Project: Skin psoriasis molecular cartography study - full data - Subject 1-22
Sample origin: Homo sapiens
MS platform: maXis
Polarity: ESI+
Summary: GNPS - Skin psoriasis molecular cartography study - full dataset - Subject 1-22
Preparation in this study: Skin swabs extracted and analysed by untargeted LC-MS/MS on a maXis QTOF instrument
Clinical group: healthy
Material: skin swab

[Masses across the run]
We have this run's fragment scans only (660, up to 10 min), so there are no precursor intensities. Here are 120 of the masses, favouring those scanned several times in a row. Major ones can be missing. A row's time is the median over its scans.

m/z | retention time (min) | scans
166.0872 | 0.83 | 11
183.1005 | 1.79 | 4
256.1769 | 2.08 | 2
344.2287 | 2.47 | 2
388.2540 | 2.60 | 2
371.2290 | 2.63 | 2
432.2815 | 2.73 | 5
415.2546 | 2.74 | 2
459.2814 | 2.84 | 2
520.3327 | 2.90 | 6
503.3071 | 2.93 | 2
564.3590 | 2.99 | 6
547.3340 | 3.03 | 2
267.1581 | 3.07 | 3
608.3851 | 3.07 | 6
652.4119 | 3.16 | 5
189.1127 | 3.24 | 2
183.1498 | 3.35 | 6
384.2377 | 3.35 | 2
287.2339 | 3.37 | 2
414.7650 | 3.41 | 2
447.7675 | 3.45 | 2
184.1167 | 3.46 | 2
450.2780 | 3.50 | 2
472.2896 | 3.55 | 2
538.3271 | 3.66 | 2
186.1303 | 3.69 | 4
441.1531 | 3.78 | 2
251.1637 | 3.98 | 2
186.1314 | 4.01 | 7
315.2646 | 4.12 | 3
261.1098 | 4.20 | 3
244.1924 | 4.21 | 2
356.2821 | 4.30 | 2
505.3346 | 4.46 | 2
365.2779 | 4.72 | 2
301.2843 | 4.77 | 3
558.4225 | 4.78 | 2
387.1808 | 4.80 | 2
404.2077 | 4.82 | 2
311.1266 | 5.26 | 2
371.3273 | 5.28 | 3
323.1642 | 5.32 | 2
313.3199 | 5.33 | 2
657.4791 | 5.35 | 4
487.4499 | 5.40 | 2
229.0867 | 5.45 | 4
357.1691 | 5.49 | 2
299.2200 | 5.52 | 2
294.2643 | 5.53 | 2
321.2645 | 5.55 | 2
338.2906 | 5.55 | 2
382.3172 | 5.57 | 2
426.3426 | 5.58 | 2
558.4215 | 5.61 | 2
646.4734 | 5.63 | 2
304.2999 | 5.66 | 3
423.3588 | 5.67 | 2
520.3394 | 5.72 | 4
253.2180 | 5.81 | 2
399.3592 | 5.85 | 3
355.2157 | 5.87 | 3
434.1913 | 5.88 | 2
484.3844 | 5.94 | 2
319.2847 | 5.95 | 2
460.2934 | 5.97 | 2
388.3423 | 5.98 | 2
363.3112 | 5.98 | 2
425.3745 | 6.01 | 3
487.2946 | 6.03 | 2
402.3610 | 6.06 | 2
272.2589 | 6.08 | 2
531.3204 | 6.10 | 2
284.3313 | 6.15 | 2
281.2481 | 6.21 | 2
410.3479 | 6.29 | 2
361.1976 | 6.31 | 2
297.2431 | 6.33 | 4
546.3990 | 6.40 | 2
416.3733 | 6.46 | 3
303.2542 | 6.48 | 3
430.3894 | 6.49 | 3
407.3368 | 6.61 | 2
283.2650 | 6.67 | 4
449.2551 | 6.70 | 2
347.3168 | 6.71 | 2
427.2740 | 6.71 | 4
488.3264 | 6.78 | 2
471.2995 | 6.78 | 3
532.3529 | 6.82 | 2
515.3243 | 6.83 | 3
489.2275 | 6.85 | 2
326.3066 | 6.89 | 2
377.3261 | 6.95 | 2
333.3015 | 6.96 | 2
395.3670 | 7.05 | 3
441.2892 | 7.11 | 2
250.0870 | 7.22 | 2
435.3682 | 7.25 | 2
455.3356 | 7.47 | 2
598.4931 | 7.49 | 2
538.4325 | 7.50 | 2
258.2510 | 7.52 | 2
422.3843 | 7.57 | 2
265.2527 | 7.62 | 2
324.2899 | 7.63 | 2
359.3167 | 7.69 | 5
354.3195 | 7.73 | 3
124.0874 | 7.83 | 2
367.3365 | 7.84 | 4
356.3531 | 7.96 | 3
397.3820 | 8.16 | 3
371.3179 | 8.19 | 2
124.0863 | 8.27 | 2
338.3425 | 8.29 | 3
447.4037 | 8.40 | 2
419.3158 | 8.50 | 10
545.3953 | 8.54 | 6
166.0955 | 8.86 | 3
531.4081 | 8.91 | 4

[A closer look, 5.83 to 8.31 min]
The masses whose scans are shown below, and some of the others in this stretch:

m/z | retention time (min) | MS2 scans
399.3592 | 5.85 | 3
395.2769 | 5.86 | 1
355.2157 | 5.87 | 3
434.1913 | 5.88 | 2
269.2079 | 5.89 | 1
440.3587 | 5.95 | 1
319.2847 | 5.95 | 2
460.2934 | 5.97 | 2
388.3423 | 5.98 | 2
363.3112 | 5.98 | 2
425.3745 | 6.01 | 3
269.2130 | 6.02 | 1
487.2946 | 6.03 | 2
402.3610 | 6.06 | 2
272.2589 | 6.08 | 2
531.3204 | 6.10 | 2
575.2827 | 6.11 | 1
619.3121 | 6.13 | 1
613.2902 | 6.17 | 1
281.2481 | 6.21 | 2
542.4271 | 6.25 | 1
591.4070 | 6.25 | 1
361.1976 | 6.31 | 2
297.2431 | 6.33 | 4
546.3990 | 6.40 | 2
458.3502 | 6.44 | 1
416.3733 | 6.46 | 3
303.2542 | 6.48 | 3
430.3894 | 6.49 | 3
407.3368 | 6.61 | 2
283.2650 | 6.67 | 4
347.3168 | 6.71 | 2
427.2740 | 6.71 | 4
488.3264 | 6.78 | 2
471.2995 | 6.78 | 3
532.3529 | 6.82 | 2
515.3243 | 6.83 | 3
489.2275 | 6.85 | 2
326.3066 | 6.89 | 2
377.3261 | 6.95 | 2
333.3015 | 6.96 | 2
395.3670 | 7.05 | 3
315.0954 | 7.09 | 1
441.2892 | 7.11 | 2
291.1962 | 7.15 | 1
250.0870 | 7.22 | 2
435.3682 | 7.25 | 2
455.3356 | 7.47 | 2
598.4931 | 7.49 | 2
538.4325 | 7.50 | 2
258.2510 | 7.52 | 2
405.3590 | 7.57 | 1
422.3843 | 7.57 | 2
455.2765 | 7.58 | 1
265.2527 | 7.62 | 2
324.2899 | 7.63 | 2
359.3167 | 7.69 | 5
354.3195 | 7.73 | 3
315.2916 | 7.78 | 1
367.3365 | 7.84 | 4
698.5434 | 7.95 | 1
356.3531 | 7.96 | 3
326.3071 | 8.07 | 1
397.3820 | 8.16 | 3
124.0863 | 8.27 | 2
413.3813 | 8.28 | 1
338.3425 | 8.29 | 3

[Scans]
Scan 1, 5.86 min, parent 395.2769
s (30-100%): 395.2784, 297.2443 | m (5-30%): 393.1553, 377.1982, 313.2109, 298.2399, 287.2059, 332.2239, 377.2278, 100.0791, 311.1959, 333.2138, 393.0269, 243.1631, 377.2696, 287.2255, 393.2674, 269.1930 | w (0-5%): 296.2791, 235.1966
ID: Tentative composition C21H40NaO5+. This ion alone may not settle the call.

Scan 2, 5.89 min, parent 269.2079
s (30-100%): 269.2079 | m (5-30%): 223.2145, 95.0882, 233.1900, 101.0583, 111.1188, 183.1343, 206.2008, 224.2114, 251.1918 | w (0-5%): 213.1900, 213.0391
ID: Tentative composition C14H30NaO3+. This ion alone may not settle the call.

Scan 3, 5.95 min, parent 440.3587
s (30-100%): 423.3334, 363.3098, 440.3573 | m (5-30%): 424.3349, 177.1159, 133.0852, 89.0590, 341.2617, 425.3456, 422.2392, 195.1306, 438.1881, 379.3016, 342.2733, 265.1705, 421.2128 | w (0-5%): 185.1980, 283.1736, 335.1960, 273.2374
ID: The ion is C22H50NO7+. (p = 0.96) Likely class: Organooxygen compounds. A better scan would help confirm this.

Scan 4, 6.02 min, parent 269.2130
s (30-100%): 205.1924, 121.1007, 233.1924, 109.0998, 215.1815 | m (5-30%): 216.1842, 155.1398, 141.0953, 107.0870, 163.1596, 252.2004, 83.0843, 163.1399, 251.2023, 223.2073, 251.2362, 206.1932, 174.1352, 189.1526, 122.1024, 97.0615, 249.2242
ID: Tentative composition C16H29O3+. A better scan would help confirm this. Some main peaks are unassigned, so the spectrum may be mixed.

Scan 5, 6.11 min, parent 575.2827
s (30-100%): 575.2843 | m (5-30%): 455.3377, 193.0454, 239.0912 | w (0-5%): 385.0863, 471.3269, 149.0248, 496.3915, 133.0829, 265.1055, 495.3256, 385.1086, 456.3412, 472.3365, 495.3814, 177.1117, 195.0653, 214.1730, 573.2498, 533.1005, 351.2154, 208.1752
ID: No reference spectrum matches. Formula: undetermined. Neutral losses: SO3 to 495.3256.

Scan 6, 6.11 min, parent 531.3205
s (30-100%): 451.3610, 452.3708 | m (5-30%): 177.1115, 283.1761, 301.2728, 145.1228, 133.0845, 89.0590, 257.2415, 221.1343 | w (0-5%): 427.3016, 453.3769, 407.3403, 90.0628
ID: Tentatively CCCCCCCCCCCCOCCOCCOCCOCCOCCOCCOS(=O)(=O)O or a related isomer (C24H50O10S, [M+H]+). (p = 0.63)

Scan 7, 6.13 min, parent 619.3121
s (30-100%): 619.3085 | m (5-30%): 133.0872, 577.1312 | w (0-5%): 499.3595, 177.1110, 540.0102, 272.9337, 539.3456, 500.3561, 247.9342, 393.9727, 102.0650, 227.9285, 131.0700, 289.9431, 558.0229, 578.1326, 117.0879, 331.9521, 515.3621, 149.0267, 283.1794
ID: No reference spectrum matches. Formula: undetermined. Neutral losses: HPO3 to 539.3456. Small ions: 102.0650 C3H8N3O+.

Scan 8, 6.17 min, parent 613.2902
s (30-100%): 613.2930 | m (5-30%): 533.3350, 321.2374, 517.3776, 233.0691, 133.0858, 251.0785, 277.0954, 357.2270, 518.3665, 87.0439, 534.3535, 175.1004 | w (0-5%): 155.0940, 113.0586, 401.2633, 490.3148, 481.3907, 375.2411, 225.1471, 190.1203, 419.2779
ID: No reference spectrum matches. Formula: undetermined. Neutral losses: SO3 to 533.3350. Small ions: 87.0439 C4H7O2+.

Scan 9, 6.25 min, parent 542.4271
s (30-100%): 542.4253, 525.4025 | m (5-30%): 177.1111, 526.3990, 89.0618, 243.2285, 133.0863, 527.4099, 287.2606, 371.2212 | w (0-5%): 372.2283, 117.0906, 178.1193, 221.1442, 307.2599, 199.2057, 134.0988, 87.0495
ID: Likely formula C27H56O9 ([M+NH4]+, ion C27H60NO9+). (p = 0.89). Likely class: Organooxygen compounds. A better scan would help confirm this.
Chance of each structure for C27H56O9 [M+NH4]+:
- CCCCCCCCCCCOCCOCCOCCOCCOCCOCCOCCOCCO, p=38%
- none of these, p=62%

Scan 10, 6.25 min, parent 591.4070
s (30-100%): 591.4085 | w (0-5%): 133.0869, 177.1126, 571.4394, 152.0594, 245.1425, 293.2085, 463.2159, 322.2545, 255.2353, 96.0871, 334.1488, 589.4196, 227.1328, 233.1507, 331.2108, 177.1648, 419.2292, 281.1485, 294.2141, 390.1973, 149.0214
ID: The ion is C29H60NaO10+. This ion alone may not settle the call.

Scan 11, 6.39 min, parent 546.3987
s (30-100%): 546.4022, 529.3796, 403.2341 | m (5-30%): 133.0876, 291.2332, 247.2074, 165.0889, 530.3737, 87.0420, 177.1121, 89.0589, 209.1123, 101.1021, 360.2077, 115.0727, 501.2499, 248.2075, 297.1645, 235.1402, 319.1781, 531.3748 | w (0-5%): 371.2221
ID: Tentative composition C29H56NO8+.

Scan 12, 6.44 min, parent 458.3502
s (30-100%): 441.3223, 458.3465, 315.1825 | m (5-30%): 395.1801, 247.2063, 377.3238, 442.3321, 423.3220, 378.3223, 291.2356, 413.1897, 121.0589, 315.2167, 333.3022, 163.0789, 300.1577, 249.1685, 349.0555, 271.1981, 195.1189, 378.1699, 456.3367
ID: Likely formula C25H44O6 ([M+NH4]+, ion C25H48NO6+). A better scan would help confirm this. (p = 0.81).
Chance of each structure for C25H44O6 [M+NH4]+:
- CCCCCCC(C)(C)c1ccc(OCCOCCOCCOCCOCCO)cc1, p=34%
- CCCCCCCCCc1ccc(OCCOCCOCCOCCOCCO)cc1, p=4%
- CCCCCC(C)(CC)c1ccc(OCCOCCOCCOCCOCCO)cc1, p=3%
- none of these, p=59%

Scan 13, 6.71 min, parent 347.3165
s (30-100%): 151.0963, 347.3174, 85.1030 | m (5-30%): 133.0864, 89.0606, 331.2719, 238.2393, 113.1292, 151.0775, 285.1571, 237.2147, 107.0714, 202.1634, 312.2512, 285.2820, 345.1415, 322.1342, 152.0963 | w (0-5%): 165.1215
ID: Tentative composition C20H43O4+. Possibly formed in the source.

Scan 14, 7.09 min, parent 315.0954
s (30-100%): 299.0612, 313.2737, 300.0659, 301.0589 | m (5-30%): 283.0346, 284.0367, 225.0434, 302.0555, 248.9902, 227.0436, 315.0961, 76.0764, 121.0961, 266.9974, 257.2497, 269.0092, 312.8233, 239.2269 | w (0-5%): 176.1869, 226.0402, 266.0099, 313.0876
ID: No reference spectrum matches. Formula: undetermined. Small ions: 121.0961 C4H13N2O2+, 76.0764 C3H10NO+.

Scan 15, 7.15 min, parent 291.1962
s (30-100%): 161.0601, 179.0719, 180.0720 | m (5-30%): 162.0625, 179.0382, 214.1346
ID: The ion is C18H27O3+. A better scan would help confirm this.

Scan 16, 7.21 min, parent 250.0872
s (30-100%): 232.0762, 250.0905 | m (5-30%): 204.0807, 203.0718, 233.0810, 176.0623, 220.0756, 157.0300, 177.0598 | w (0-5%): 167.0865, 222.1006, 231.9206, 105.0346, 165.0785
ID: [M+H]+ of C16H11NO2; best candidate, uncertain: 2-Cyano-3,3-diphenylacrylic acid, N#CC(C(=O)O)=C(c1ccccc1)c1ccccc1. (p = 0.64).
Chance of each structure for C16H11NO2 [M+H]+:
- 2-Cyano-3,3-diphenylacrylic acid, N#CC(C(=O)O)=C(c1ccccc1)c1ccccc1, p=64%
- none of these, p=36%

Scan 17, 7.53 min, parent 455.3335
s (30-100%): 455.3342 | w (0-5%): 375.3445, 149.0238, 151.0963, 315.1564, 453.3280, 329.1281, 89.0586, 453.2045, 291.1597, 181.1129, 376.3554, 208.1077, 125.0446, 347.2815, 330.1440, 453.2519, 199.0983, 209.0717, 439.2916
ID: Tentative composition C24H48NaO6+. This ion alone may not settle the call.

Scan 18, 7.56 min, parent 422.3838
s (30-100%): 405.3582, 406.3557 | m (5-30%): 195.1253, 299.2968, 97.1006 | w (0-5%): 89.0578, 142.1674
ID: Likely formula C23H48O5 ([M+NH4]+, ion C23H52NO5+). A better scan would help confirm this. (p = 0.70).
Chance of each structure for C23H48O5 [M+NH4]+:
- 2-[2-[2-(2-pentadecoxyethoxy)ethoxy]ethoxy]ethanol, CCCCCCCCCCCCCCCOCCOCCOCCOCCO, p=24%
- none of these, p=76%

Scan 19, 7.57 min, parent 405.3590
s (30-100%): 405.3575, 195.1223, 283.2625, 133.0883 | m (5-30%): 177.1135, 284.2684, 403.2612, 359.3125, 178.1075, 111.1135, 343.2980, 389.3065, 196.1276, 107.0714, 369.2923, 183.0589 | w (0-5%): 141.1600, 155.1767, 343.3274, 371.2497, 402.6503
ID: Elutes with scan 18, and the two masses fit one molecule, C23H48O5, as [M+NH4]+ there and [M+H]+ here. That would make the ion C23H49O5+.

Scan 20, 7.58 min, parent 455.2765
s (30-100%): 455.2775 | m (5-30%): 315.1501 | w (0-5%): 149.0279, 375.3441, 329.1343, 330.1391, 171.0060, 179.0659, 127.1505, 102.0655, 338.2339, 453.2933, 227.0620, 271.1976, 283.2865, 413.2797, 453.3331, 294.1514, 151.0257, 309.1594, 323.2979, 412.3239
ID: Tentative composition C26H40NaO5+. This ion alone may not settle the call.

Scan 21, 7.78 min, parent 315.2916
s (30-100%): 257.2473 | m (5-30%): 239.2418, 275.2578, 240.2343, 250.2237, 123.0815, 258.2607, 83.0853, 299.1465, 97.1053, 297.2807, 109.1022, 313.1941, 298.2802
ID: The ion is C19H39O3+. A better scan would help confirm this. (p = 0.92)

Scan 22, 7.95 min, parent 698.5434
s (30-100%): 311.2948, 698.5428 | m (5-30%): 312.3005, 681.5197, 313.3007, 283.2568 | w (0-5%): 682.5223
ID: Tentatively CCCCCCCCCCCCCCCCCC(=O)OCCOCCOCCOCCOCCOCCOCCOCCOCCO or a related isomer (C36H72O11, [M+NH4]+). (p = 0.67)

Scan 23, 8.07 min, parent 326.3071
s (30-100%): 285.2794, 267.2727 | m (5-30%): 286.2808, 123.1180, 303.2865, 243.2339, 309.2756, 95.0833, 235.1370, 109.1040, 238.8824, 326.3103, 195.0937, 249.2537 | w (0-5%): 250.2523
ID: The ion is C20H40NO2+. A better scan would help confirm this. (p = 0.95)

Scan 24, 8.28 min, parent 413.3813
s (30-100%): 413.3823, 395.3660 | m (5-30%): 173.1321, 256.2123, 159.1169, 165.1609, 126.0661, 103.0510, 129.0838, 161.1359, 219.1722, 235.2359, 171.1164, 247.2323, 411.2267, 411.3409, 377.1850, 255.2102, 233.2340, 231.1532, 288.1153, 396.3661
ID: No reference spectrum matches. Formula: undetermined. Small ions: 173.1321 C13H17+, 171.1164 C13H15+, 159.1169 C12H15+.

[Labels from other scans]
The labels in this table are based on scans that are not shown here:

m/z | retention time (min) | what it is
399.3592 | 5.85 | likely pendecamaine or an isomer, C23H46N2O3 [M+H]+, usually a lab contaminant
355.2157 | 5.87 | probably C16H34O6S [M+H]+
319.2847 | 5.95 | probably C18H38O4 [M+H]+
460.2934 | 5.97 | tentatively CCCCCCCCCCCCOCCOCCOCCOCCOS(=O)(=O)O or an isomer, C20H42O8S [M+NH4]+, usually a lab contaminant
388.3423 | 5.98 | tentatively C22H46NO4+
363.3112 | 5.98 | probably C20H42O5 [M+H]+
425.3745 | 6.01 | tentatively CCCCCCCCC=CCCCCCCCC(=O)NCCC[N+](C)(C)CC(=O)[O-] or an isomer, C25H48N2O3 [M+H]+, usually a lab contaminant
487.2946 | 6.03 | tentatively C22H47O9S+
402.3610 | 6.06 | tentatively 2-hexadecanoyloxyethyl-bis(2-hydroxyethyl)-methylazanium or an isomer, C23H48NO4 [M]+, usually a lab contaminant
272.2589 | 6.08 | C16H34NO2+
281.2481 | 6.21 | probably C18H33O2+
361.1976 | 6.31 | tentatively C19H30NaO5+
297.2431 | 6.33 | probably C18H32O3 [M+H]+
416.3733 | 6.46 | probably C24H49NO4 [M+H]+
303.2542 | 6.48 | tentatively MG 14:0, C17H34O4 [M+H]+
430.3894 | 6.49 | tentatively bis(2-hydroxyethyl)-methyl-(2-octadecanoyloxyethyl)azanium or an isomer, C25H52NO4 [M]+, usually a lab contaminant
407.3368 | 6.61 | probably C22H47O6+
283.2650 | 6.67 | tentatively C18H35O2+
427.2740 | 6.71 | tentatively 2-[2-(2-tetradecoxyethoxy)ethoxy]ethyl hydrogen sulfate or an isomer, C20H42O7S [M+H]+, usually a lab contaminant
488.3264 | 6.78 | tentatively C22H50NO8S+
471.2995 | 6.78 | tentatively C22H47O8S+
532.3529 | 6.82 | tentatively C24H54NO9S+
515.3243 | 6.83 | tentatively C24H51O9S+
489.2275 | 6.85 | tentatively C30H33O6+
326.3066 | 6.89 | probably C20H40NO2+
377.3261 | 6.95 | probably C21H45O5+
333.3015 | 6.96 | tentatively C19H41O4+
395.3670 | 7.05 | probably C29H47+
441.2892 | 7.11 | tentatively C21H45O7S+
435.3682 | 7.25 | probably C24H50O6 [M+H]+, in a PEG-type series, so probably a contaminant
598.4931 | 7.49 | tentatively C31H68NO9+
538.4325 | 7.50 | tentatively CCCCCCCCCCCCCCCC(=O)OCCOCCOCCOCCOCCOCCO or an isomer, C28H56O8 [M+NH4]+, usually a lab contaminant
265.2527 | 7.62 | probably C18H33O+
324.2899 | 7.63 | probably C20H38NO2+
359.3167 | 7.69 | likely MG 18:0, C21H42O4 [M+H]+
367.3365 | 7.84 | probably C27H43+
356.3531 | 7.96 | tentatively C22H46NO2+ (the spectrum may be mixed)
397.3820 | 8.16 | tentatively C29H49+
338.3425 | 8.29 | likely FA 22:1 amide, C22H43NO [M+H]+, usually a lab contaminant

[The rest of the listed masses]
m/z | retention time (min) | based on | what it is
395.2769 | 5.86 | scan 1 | tentatively C21H40NaO5+
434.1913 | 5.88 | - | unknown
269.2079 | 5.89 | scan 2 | tentatively C14H30NaO3+
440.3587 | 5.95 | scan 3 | probably C22H50NO7+
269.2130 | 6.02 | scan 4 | tentatively C16H29O3+ (the spectrum may be mixed)
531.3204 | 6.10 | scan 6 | tentatively CCCCCCCCCCCCOCCOCCOCCOCCOCCOCCOS(=O)(=O)O or an isomer, C24H50O10S [M+H]+, usually a lab contaminant
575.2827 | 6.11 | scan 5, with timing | probably [M+2Na-H]+ of the molecule that gives 531.3204 (tentatively CCCCCCCCCCCCOCCOCCOCCOCCOCCOCCOS(=O)(=O)O or an isomer), usually a lab contaminant
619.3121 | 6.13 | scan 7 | unknown
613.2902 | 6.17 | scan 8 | unknown
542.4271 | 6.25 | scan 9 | probably C27H56O9 [M+NH4]+, in a PEG-type series, so probably a contaminant
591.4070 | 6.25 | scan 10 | probably C29H60NaO10+
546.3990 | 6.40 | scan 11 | tentatively C29H56NO8+
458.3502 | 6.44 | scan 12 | probably C25H44O6 [M+NH4]+
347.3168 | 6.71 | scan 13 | tentatively C20H43O4+
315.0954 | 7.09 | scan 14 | unknown
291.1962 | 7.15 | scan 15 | probably C18H27O3+
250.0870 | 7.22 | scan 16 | tentatively 2-Cyano-3,3-diphenylacrylic acid, C16H11NO2 [M+H]+
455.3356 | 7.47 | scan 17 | tentatively C24H48NaO6+
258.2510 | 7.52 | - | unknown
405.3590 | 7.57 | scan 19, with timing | probably [M+H]+ of the molecule that gives 422.3843 (C23H48O5)
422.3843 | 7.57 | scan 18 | probably C23H48O5 [M+NH4]+
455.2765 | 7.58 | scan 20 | tentatively C26H40NaO5+
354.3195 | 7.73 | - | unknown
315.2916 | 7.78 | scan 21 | probably C19H39O3+
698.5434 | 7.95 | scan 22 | tentatively CCCCCCCCCCCCCCCCCC(=O)OCCOCCOCCOCCOCCOCCOCCOCCOCCO or an isomer, C36H72O11 [M+NH4]+, usually a lab contaminant
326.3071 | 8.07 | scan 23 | probably C20H40NO2+
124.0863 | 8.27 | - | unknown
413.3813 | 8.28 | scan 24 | unknown

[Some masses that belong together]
- At 6.10 min, 2 masses probably come from one molecule, tentatively CCCCCCCCCCCCOCCOCCOCCOCCOCCOCCOS(=O)(=O)O or an isomer (C24H50O10S), usually a lab contaminant: 531.3204 [M+H]+ and 575.2827 [M+2Na-H]+.
- At 7.57 min, 2 masses probably come from one molecule, C23H48O5: 422.3843 [M+NH4]+ and 405.3590 [M+H]+.